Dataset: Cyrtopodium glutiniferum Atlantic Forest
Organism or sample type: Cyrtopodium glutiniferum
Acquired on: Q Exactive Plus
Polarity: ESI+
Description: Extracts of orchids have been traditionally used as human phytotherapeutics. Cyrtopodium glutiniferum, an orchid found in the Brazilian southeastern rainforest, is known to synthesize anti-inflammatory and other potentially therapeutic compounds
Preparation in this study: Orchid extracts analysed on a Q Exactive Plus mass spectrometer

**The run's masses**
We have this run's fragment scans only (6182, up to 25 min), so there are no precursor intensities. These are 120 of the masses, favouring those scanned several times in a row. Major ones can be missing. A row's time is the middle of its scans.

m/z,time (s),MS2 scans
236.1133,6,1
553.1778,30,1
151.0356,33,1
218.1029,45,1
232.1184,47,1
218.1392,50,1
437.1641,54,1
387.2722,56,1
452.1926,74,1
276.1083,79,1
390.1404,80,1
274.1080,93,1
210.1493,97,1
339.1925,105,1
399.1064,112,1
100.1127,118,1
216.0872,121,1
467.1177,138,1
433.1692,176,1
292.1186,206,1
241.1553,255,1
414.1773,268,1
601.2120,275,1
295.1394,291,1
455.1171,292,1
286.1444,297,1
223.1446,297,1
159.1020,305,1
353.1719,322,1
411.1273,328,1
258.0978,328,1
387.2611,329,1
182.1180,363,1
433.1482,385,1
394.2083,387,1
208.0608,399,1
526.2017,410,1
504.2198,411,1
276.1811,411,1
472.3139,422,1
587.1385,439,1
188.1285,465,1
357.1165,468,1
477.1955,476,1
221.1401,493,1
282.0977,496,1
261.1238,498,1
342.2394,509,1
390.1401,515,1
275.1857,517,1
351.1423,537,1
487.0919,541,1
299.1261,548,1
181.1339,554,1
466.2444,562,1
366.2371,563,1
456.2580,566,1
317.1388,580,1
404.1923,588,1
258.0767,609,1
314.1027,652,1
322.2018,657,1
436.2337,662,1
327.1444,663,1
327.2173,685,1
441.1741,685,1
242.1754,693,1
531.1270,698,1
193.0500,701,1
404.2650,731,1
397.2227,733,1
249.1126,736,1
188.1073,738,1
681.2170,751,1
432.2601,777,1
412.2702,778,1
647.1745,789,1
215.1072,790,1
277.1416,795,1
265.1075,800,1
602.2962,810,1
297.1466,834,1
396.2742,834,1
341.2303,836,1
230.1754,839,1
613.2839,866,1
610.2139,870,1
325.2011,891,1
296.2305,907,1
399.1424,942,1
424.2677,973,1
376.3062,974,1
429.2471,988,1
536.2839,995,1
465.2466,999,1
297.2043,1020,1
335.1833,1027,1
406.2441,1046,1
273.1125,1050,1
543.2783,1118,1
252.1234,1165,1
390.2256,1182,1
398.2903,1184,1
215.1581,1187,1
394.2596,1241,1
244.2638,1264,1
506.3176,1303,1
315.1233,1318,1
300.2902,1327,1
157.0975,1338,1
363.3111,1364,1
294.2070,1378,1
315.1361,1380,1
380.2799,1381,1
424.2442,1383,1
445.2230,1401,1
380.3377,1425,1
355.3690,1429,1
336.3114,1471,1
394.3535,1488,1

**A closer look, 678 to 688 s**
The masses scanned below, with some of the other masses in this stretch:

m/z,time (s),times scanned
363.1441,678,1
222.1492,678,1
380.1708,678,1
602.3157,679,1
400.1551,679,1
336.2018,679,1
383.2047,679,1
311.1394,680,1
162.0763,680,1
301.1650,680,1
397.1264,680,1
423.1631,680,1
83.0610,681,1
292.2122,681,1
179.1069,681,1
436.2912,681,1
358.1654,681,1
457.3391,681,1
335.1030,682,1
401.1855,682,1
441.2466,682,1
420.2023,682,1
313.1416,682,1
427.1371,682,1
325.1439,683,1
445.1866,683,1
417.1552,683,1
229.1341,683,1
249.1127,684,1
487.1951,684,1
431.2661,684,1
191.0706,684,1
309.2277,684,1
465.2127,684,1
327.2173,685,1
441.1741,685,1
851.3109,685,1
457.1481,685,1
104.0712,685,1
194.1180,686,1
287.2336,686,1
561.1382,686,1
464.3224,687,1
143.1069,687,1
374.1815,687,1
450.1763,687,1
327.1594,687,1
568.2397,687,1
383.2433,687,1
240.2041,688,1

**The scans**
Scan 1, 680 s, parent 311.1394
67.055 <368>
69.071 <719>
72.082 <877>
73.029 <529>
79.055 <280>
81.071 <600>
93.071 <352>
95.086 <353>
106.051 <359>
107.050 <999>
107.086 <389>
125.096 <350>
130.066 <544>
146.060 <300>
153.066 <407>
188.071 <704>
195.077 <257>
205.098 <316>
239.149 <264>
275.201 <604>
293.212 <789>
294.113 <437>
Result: Mass differences fit NH3 to 294.113. Small ions: 130.066 C9H8N+, 125.096 C8H13O+, 107.086 C8H11+, 107.050 C7H7O+, 106.051 C3H8NO3+, 95.086 C7H11+, 93.071 C7H9+, 81.071 C6H9+, 79.055 C6H7+, 73.029 C3H5O2+, 72.082 C4H10N+, 69.071 C5H9+, 67.055 C5H7+. Possible markers: 130.066 (indole methylene). Formula: undetermined. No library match.

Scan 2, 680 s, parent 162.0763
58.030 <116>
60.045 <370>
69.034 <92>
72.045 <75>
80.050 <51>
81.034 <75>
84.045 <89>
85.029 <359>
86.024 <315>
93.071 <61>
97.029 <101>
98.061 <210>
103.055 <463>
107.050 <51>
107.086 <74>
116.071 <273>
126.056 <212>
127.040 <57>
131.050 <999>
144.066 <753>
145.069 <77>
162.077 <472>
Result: Composition C6H12NO4+; not identified further. (p = 1.00).
Ranked candidates:
2-amino-3,4,5,6-tetrahydroxyhexanal, NC(C=O)C(O)C(O)C(O)CO as [M+H-H2O]+ 0.11
Glucosamine, NC1C(O)OC(CO)C(O)C1O as [M+H-H2O]+ 0.05
3-amino-2,3-dideoxy-scyllo-inosose, NC1CC(=O)C(O)C(O)C1O as [M+H]+ 0.03
something else 0.81
Peak assignments:
m/z 58.030 C2H4NO+
m/z 60.045 C2H6NO+
m/z 69.034 C4H5O+ (C2H7NO3 lost)
m/z 72.045 C3H6NO+ (C3H6O3 lost)
m/z 80.050 C5H6N+
m/z 81.034 C5H5O+
m/z 84.045 C4H6NO+ (C2H6O3 lost)
m/z 85.029 C4H5O2+ (C2H7NO2 lost)
m/z 86.024 C3H4NO2+ (C3H8O2 lost)
m/z 97.029 C5H5O2+
m/z 98.061 C5H8NO+ (CH2O2 + H2O lost)
m/z 116.071 C5H10NO2+ (CH2O2 lost)
m/z 126.056 C6H8NO2+ (2 H2O lost)
m/z 127.040 C6H7O3+ (H2O + NH3 lost)
m/z 144.066 C6H10NO3+ (H2O lost)
m/z 162.077 C6H12NO4+ precursor

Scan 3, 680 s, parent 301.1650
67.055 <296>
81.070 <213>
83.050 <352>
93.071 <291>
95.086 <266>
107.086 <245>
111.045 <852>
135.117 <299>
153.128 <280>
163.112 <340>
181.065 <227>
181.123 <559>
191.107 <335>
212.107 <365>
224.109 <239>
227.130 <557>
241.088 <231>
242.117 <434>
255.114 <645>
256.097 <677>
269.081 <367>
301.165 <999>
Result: Small ions: 163.112 C11H15O+, 135.117 C10H15+, 111.045 C6H7O2+, 107.086 C8H11+, 95.086 C7H11+, 93.071 C7H9+, 83.050 C5H7O+, 81.070 C6H9+, 67.055 C5H7+. Formula: undetermined. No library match.

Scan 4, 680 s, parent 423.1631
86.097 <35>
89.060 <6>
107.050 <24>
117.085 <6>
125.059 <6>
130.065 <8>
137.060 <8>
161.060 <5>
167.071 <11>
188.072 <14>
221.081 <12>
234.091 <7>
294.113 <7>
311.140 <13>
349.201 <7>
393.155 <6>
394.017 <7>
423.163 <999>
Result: Mass differences fit CH2O to 393.155. Small ions: 130.065 C9H8N+, 107.050 C7H7O+, 89.060 C4H9O2+, 86.097 C5H12N+. Possible markers: 130.065 (indole methylene), 89.060 (polyethylene glycol unit), 86.097 (leucine or isoleucine immonium). Formula: undetermined. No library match.

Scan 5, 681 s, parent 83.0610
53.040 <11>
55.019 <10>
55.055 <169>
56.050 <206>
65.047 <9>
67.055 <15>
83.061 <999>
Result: Best ion formula, uncertain: C4H7N2+. (p = 0.83).
Ranked candidates for C4H6N2 [M+H]+:
Fomepizole, Cc1cn[nH]c1 0.09
4-methylimidazole, Cc1cnc[nH]1 0.07
1-Methylimidazole, Cn1ccnc1 0.05
2-Methylimidazole, Cc1ncc[nH]1 0.04
something else 0.75
Peak assignments:
m/z 56.050 C3H6N+ (HCN lost)
m/z 83.061 C4H7N2+ precursor

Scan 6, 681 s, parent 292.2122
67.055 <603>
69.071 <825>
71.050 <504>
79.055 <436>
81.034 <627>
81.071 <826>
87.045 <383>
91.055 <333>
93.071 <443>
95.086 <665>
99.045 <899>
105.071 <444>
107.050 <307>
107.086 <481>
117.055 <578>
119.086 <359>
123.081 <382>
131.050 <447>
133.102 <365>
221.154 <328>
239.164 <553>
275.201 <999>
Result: Composition C14H30NO5+; not identified further. This scan alone may not settle the call. (p = 0.95).
Peak assignments:
m/z 67.055 C5H7+
m/z 69.071 C5H9+
m/z 71.050 C4H7O+
m/z 79.055 C6H7+
m/z 81.034 C5H5O+
m/z 81.071 C6H9+
m/z 87.045 C4H7O2+
m/z 91.055 C7H7+
m/z 93.071 C7H9+
m/z 95.086 C7H11+
m/z 99.045 C5H7O2+
m/z 105.071 C8H9+
m/z 107.050 C7H7O+
m/z 107.086 C8H11+
m/z 117.055 C5H9O3+
m/z 119.086 C9H11+
m/z 123.081 C8H11O+
m/z 131.050 C9H7O+
m/z 133.102 C10H13+
m/z 221.154 C14H21O2+

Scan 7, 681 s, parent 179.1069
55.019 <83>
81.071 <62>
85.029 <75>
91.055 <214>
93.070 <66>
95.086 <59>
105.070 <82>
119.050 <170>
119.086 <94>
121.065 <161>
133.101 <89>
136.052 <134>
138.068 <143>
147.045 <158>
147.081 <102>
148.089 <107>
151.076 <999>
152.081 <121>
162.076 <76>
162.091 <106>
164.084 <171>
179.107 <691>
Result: Ion C11H15O2+, likely [M+H]+ of C11H14O2; structure open. (p = 0.71).
Ranked candidates for C11H14O2 [M+H]+:
Methyl isoeugenol, CC=Cc1ccc(OC)c(OC)c1 0.36
something else 0.64
Peak assignments:
m/z 55.019 C3H3O+
m/z 81.071 C6H9+ (C5H6O2 lost)
m/z 85.029 C4H5O2+ (C7H10 lost)
m/z 91.055 C7H7+ (C4H8O2 lost)
m/z 93.070 C7H9+ (C4H6O2 lost)
m/z 95.086 C7H11+ (C4H4O2 lost)
m/z 105.070 C8H9+ (C3H6O2 lost)
m/z 119.050 C8H7O+ (C3H8O lost)
m/z 119.086 C9H11+ (C2H4O2 lost)
m/z 121.065 C8H9O+ (C3H6O lost)
m/z 133.101 C10H13+ (CH2O2 lost)
m/z 136.052 C8H8O2+•
m/z 138.068 C8H10O2+•
m/z 147.081 C10H11O+ (CH4O lost)
m/z 148.089 C10H12O+•
m/z 151.076 C9H11O2+ (C2H4 lost)
m/z 164.084 C10H12O2+•
m/z 179.107 C11H15O2+ precursor

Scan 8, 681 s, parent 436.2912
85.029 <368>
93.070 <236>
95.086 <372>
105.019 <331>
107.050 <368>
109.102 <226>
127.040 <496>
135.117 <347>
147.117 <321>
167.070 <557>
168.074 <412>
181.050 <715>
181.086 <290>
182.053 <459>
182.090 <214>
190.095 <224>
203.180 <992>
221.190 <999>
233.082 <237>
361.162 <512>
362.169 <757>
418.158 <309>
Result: Ion C21H42NO8+, likely [M+NH4]+ of C21H38O8; structure open. This scan alone may not settle the call. (p = 0.88).
Peak assignments:
m/z 85.029 C4H5O2+
m/z 93.070 C7H9+
m/z 95.086 C7H11+
m/z 105.019 C3H5O4+
m/z 107.050 C7H7O+
m/z 109.102 C8H13+
m/z 127.040 C6H7O3+
m/z 135.117 C10H15+
m/z 147.117 C11H15+
m/z 167.070 C9H11O3+
m/z 181.050 C9H9O4+
m/z 181.086 C10H13O3+
m/z 203.180 C15H23+
m/z 221.190 C15H25O+
m/z 233.082 C13H13O4+

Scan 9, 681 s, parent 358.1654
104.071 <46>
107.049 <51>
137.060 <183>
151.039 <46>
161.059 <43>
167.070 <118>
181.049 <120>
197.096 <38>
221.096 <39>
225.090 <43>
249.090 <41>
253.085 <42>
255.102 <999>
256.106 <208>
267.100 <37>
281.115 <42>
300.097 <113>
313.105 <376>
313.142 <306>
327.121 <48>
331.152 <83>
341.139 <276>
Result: Best ion formula, uncertain: C20H24NO5+.

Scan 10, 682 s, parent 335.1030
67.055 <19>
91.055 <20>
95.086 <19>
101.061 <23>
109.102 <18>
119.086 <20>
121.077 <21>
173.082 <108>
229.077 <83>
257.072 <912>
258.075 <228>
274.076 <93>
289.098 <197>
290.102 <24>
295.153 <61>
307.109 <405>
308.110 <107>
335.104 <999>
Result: [M+H]+ of C19H14N2O4; best candidate, uncertain: COc1cc(-c2nc(C(=O)O)cc3c2[nH]c2ccccc23)ccc1O. (p = 0.60). Class: Harmala alkaloids.
Ranked candidates for C19H14N2O4 [M+H]+:
COc1cc(-c2nc(C(=O)O)cc3c2[nH]c2ccccc23)ccc1O 0.60
something else 0.40
Peak assignments:
m/z 229.077 C16H9N2+
m/z 257.072 C17H9N2O+ (C2H6O3 lost)
m/z 274.076 C17H10N2O2+•
m/z 289.098 C18H13N2O2+ (CH2O2 lost)
m/z 307.109 C18H15N2O3+ (CO lost)
m/z 335.104 C19H15N2O4+ precursor

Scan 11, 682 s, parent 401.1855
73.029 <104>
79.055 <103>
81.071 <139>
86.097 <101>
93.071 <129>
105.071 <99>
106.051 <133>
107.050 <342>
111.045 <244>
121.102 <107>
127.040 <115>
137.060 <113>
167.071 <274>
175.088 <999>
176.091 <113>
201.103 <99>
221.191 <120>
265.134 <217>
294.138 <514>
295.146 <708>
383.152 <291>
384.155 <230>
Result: Small ions: 137.060 C8H9O2+, 127.040 C6H7O3+, 121.102 C9H13+, 111.045 C6H7O2+, 107.050 C7H7O+, 106.051 C3H8NO3+, 105.071 C8H9+, 93.071 C7H9+, 86.097 C5H12N+, 81.071 C6H9+, 79.055 C6H7+. Formula: undetermined. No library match.

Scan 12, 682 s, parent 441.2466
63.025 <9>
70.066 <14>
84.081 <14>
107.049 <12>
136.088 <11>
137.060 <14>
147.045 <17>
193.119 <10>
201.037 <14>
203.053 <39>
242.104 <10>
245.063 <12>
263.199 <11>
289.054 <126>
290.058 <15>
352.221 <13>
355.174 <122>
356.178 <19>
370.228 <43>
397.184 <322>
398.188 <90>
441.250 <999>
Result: Ion C21H38NaO8+, likely [M+Na]+ of C21H38O8; structure open. This scan alone may not settle the call. (p = 0.90).
Peak assignments:
m/z 137.060 C8H9O2+
m/z 147.045 C9H7O2+
m/z 201.037 C6H10NaO6+
m/z 203.053 C6H12NaO6+
m/z 355.174 C16H28NaO7+ (C5H10O lost)
m/z 397.184 C18H30NaO8+ (C3H8 lost)
m/z 441.250 C21H38NaO8+ precursor

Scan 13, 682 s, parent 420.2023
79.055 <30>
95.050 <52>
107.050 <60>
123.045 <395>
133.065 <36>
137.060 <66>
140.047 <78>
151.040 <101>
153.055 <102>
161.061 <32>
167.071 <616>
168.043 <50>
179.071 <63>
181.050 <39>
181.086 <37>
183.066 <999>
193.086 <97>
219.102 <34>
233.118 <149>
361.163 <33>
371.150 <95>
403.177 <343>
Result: Ion C22H30NO7+, likely [M+NH4]+ of C22H26O7; structure open. (p = 0.85).
Peak assignments:
m/z 95.050 C6H7O+
m/z 107.050 C7H7O+
m/z 123.045 C7H7O2+
m/z 137.060 C8H9O2+
m/z 151.040 C8H7O3+
m/z 153.055 C8H9O3+
m/z 167.071 C9H11O3+
m/z 179.071 C10H11O3+
m/z 183.066 C9H11O4+
m/z 193.086 C11H13O3+
m/z 233.118 C14H17O3+
m/z 371.150 C21H23O6+
m/z 403.177 C22H27O7+ (NH3 lost)

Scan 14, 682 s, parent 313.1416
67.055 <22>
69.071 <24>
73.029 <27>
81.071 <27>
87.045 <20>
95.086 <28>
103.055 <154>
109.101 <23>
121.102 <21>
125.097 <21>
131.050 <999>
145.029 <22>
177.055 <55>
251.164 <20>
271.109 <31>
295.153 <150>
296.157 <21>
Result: Ion C17H22NaO4+, likely [M+Na]+ of C17H22O4; structure open. (p = 0.76).
Peak assignments:
m/z 103.055 C8H7+
m/z 131.050 C9H7O+
m/z 177.055 C10H9O3+

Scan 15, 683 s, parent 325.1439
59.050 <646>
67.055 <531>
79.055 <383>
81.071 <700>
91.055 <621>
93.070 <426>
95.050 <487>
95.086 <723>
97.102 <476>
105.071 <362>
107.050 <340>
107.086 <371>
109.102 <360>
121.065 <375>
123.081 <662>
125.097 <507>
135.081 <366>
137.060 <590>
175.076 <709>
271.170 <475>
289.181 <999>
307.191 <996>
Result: Small ions: 137.060 C8H9O2+, 135.081 C9H11O+, 125.097 C8H13O+, 123.081 C8H11O+, 121.065 C8H9O+, 109.102 C8H13+, 107.086 C8H11+, 107.050 C7H7O+, 105.071 C8H9+, 97.102 C7H13+, 95.086 C7H11+, 95.050 C6H7O+, 93.070 C7H9+, 91.055 C7H7+, 81.071 C6H9+, 79.055 C6H7+, 59.050 C3H7O+. Possible markers: 91.055 (benzyl or tropylium). Formula: undetermined. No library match.

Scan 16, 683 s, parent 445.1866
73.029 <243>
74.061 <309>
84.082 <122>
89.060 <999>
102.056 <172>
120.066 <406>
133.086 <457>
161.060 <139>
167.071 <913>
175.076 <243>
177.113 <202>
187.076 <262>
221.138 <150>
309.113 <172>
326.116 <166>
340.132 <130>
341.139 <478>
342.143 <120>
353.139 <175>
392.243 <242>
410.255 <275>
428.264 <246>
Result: Small ions: 133.086 C6H13O3+, 120.066 C4H10NO3+, 102.056 C4H8NO2+, 89.060 C4H9O2+, 84.082 C5H10N+, 74.061 C3H8NO+, 73.029 C3H5O2+. Possible markers: 133.086 (polyethylene glycol unit), 89.060 (polyethylene glycol unit). Formula: undetermined. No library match.

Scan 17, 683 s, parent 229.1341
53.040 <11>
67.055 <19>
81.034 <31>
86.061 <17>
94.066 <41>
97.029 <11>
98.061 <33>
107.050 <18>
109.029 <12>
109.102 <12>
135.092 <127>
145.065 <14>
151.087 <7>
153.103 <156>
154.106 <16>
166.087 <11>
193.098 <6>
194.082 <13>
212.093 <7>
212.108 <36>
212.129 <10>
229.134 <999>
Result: [M+H]+ of C14H16N2O; best candidate, uncertain: Bacillipyrazine A, Cc1nc(C)c(Cc2ccc(O)cc2)nc1C. (p = 0.67).
Ranked candidates for C14H16N2O [M+H]+:
Bacillipyrazine A, Cc1nc(C)c(Cc2ccc(O)cc2)nc1C 0.67
something else 0.33
Peak assignments:
m/z 53.040 C4H5+
m/z 67.055 C5H7+
m/z 81.034 C5H5O+
m/z 86.061 C4H8NO+
m/z 94.066 C6H8N+
m/z 98.061 C5H8NO+
m/z 107.050 C7H7O+
m/z 109.102 C8H13+
m/z 135.092 C8H11N2+ (C6H6O lost)
m/z 145.065 C10H9O+ (C4H8N2 lost)
m/z 151.087 C8H11N2O+ (C6H6 lost)
m/z 153.103 C8H13N2O+ (C6H4 lost)
m/z 212.108 C14H14NO+ (NH3 lost)
m/z 229.134 C14H17N2O+ precursor

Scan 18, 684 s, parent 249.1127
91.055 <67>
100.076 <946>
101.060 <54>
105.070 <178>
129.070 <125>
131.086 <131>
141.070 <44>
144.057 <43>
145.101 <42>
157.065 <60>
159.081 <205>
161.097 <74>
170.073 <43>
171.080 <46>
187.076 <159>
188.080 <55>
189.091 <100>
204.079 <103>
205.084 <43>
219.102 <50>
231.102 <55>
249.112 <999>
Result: Composition C14H17O4+; not identified further. (p = 0.99).
Peak assignments:
m/z 91.055 C7H7+
m/z 101.060 C5H9O2+
m/z 105.070 C8H9+
m/z 129.070 C10H9+
m/z 131.086 C10H11+
m/z 141.070 C11H9+
m/z 145.101 C11H13+
m/z 157.065 C11H9O+ (C3H8O3 lost)
m/z 159.081 C11H11O+ (C3H6O3 lost)
m/z 161.097 C11H13O+ (C3H4O3 lost)
m/z 187.076 C12H11O2+ (C2H6O2 lost)
m/z 189.091 C12H13O2+ (C2H4O2 lost)
m/z 204.079 C12H12O3+•
m/z 231.102 C14H15O3+ (H2O lost)
m/z 249.112 C14H17O4+ precursor

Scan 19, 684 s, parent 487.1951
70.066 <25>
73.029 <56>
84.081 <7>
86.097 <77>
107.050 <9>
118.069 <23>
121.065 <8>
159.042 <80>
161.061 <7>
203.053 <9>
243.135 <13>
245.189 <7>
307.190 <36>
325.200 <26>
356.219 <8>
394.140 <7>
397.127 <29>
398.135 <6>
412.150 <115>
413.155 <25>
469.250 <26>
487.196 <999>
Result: Small ions: 121.065 C8H9O+, 107.050 C7H7O+, 86.097 C5H12N+, 84.081 C5H10N+, 73.029 C3H5O2+, 70.066 C4H8N+. Possible markers: 86.097 (leucine or isoleucine immonium), 70.066 (proline immonium). Formula: undetermined. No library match.

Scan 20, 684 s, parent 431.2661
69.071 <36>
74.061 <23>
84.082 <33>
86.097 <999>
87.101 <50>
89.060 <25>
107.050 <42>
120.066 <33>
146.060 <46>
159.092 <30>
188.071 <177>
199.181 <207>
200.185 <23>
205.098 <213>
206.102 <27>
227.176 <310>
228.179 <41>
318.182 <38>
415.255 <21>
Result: Ion C23H35N4O4+, likely [M+H]+ of C23H34N4O4; structure open. (p = 0.98). Class: Polypeptides.
Ranked candidates for C23H34N4O4 [M+H]+:
CC(C)CC(N)C(=O)NC(CC(C)C)C(=O)NC(Cc1c[nH]c2ccccc12)C(=O)O 0.17
CCC(C)C(N)C(=O)NC(CC(C)C)C(=O)NC(Cc1c[nH]c2ccccc12)C(=O)O 0.12
CCC(C)C(NC(=O)C(N)CC(C)C)C(=O)NC(Cc1c[nH]c2ccccc12)C(=O)O 0.10
CCC(C)C(N)C(=O)NC(C(=O)NC(Cc1c[nH]c2ccccc12)C(=O)O)C(C)CC 0.08
something else 0.53
Peak assignments:
m/z 86.097 C5H12N+
m/z 107.050 C7H7O+
m/z 146.060 C9H8NO+
m/z 188.071 C11H10NO2+
m/z 199.181 C11H23N2O+
m/z 205.098 C11H13N2O2+
m/z 227.176 C12H23N2O2+

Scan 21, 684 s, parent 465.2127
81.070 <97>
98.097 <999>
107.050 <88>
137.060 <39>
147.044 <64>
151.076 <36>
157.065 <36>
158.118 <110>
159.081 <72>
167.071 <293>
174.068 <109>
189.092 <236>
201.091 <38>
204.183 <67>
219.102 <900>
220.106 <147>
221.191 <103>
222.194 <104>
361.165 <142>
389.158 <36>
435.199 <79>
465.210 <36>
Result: Ion C24H33O9+, likely [M+H]+ of C24H32O9; structure open. (p = 0.95).
Peak assignments:
m/z 81.070 C6H9+
m/z 107.050 C7H7O+
m/z 147.044 C9H7O2+
m/z 159.081 C11H11O+
m/z 167.071 C9H11O3+
m/z 174.068 C11H10O2+•
m/z 189.092 C12H13O2+
m/z 219.102 C13H15O3+
m/z 221.191 C15H25O+
m/z 465.210 C24H33O9+ precursor

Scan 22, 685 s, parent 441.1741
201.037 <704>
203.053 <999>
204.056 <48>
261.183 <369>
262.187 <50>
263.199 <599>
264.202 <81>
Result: Ion C19H30NaO10+, likely [M+Na]+ of C19H30O10; structure open. This scan alone may not settle the call. (p = 0.89).
Peak assignments:
m/z 201.037 C6H10NaO6+
m/z 203.053 C6H12NaO6+
m/z 261.183 C15H26NaO2+
m/z 263.199 C15H28NaO2+

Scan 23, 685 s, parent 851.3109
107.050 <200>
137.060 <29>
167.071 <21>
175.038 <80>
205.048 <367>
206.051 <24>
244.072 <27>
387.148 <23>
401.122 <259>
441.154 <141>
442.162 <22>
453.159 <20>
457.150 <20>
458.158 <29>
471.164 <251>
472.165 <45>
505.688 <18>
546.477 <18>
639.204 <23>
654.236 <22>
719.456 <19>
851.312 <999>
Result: Best ion formula, uncertain: C42H52NaO17+. (p = 0.69).
Peak assignments:
m/z 107.050 C7H7O+
m/z 137.060 C8H9O2+
m/z 167.071 C9H11O3+
m/z 175.038 C8H8NaO3+
m/z 205.048 C9H10NaO4+
m/z 401.122 C19H22NaO8+
m/z 441.154 C22H26NaO8+
m/z 457.150 C22H26NaO9+
m/z 471.164 C23H28NaO9+
m/z 851.312 C42H52NaO17+ precursor

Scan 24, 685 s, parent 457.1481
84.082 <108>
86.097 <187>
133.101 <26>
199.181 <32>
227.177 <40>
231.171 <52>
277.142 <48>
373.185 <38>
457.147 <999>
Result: Elutes with scan 22, and the two masses fit one molecule, C19H30O10, as [M+Na]+ there and [M+K]+ here. Without that clue: Small ions: 86.097 C5H12N+, 84.082 C5H10N+. Possible markers: 86.097 (leucine or isoleucine immonium), 84.082 (lysine or pipecolate immonium). Formula: undetermined. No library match.

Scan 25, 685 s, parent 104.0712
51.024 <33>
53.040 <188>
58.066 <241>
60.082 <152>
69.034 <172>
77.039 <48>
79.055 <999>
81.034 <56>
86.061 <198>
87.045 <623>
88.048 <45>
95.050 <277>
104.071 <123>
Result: Ion C4H10NO2+, likely [M+H]+ of C4H9NO2; structure open.

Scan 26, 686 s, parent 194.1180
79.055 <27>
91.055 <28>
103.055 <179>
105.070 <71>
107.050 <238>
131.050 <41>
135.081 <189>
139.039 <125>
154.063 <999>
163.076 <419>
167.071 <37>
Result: Composition C11H16NO2+; not identified further. Much of the strong signal is not assigned to this ion.

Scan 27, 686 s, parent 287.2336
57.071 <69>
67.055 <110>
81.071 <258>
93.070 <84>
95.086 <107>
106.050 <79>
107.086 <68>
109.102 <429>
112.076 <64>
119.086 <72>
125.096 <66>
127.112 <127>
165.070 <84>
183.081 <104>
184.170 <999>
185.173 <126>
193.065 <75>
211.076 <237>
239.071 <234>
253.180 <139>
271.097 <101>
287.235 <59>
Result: Ion C15H31N2O3+, likely [M+H]+ of C15H30N2O3; structure open. (p = 0.71).
Ranked candidates for C15H30N2O3 [M+H]+:
carboxymethyl-dimethyl-[3-(octanoylamino)propyl]azanium, CCCCCCCC(=O)NCCC[N+](C)(C)CC(=O)[O-] 0.14
something else 0.86
Peak assignments:
m/z 57.071 C4H9+
m/z 67.055 C5H7+
m/z 81.071 C6H9+
m/z 93.070 C7H9+
m/z 95.086 C7H11+
m/z 106.050 C3H8NO3+
m/z 107.086 C8H11+
m/z 109.102 C8H13+
m/z 112.076 C6H10NO+
m/z 119.086 C9H11+
m/z 125.096 C8H13O+
m/z 127.112 C8H15O+
m/z 184.170 C11H22NO+
m/z 287.235 C15H31N2O3+ precursor

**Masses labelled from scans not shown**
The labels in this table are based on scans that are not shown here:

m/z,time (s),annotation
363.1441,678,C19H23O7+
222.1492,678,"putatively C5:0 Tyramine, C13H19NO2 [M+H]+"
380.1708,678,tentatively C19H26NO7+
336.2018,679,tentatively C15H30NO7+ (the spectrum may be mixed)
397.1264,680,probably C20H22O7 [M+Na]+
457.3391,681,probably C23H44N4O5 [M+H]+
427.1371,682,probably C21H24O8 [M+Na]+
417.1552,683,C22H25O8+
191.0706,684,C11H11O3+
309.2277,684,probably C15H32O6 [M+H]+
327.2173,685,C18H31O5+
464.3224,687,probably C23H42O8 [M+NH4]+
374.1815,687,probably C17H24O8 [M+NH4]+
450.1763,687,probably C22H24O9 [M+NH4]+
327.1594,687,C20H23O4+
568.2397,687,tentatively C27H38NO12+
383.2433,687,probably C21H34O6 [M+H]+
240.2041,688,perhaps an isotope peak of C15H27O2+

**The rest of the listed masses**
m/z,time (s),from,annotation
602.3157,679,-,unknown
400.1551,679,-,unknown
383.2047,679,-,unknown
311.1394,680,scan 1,unknown
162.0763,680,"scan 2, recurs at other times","C6H12NO4+ (perhaps background, or a peak's tail)"
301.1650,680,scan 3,unknown
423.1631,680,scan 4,unknown
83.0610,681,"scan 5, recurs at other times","tentatively C4H7N2+ (perhaps background, or a peak's tail)"
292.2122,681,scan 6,probably C14H30NO5+
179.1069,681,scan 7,probably C11H14O2 [M+H]+
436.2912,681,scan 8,probably C21H38O8 [M+NH4]+
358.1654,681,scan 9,tentatively C20H24NO5+
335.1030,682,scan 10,"tentatively COc1cc(-c2nc(C(=O)O)cc3c2[nH]c2ccccc23)ccc1O, C19H14N2O4 [M+H]+"
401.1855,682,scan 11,unknown
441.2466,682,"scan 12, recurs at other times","probably C21H38O8 [M+Na]+ (perhaps background, or a peak's tail)"
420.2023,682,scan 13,probably C22H26O7 [M+NH4]+
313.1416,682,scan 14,probably C17H22O4 [M+Na]+
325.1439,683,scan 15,unknown
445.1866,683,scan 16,unknown
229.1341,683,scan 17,"tentatively Bacillipyrazine A, C14H16N2O [M+H]+"
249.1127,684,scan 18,C14H17O4+
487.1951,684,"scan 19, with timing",probably [M+Na]+ of the molecule that gives 465.2127 (C24H32O9)
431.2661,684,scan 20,probably C23H34N4O4 [M+H]+
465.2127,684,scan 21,probably C24H32O9 [M+H]+
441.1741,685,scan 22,probably C19H30O10 [M+Na]+
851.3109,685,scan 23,tentatively C42H52NaO17+
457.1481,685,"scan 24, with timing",probably [M+K]+ of the molecule that gives 441.1741 (C19H30O10)
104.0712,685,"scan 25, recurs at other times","probably C4H9NO2 [M+H]+ (perhaps background, or a peak's tail)"
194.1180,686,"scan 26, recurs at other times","probably C11H16NO2+ (the spectrum may be mixed) (perhaps background, or a peak's tail)"
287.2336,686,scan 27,probably C15H30N2O3 [M+H]+
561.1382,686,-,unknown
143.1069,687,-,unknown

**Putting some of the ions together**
- At 684 s, 2 masses probably come from one molecule, C24H32O9: 465.2127 [M+H]+ and 487.1951 [M+Na]+.
- At 685 s, 2 masses probably come from one molecule, C19H30O10: 441.1741 [M+Na]+ and 457.1481 [M+K]+.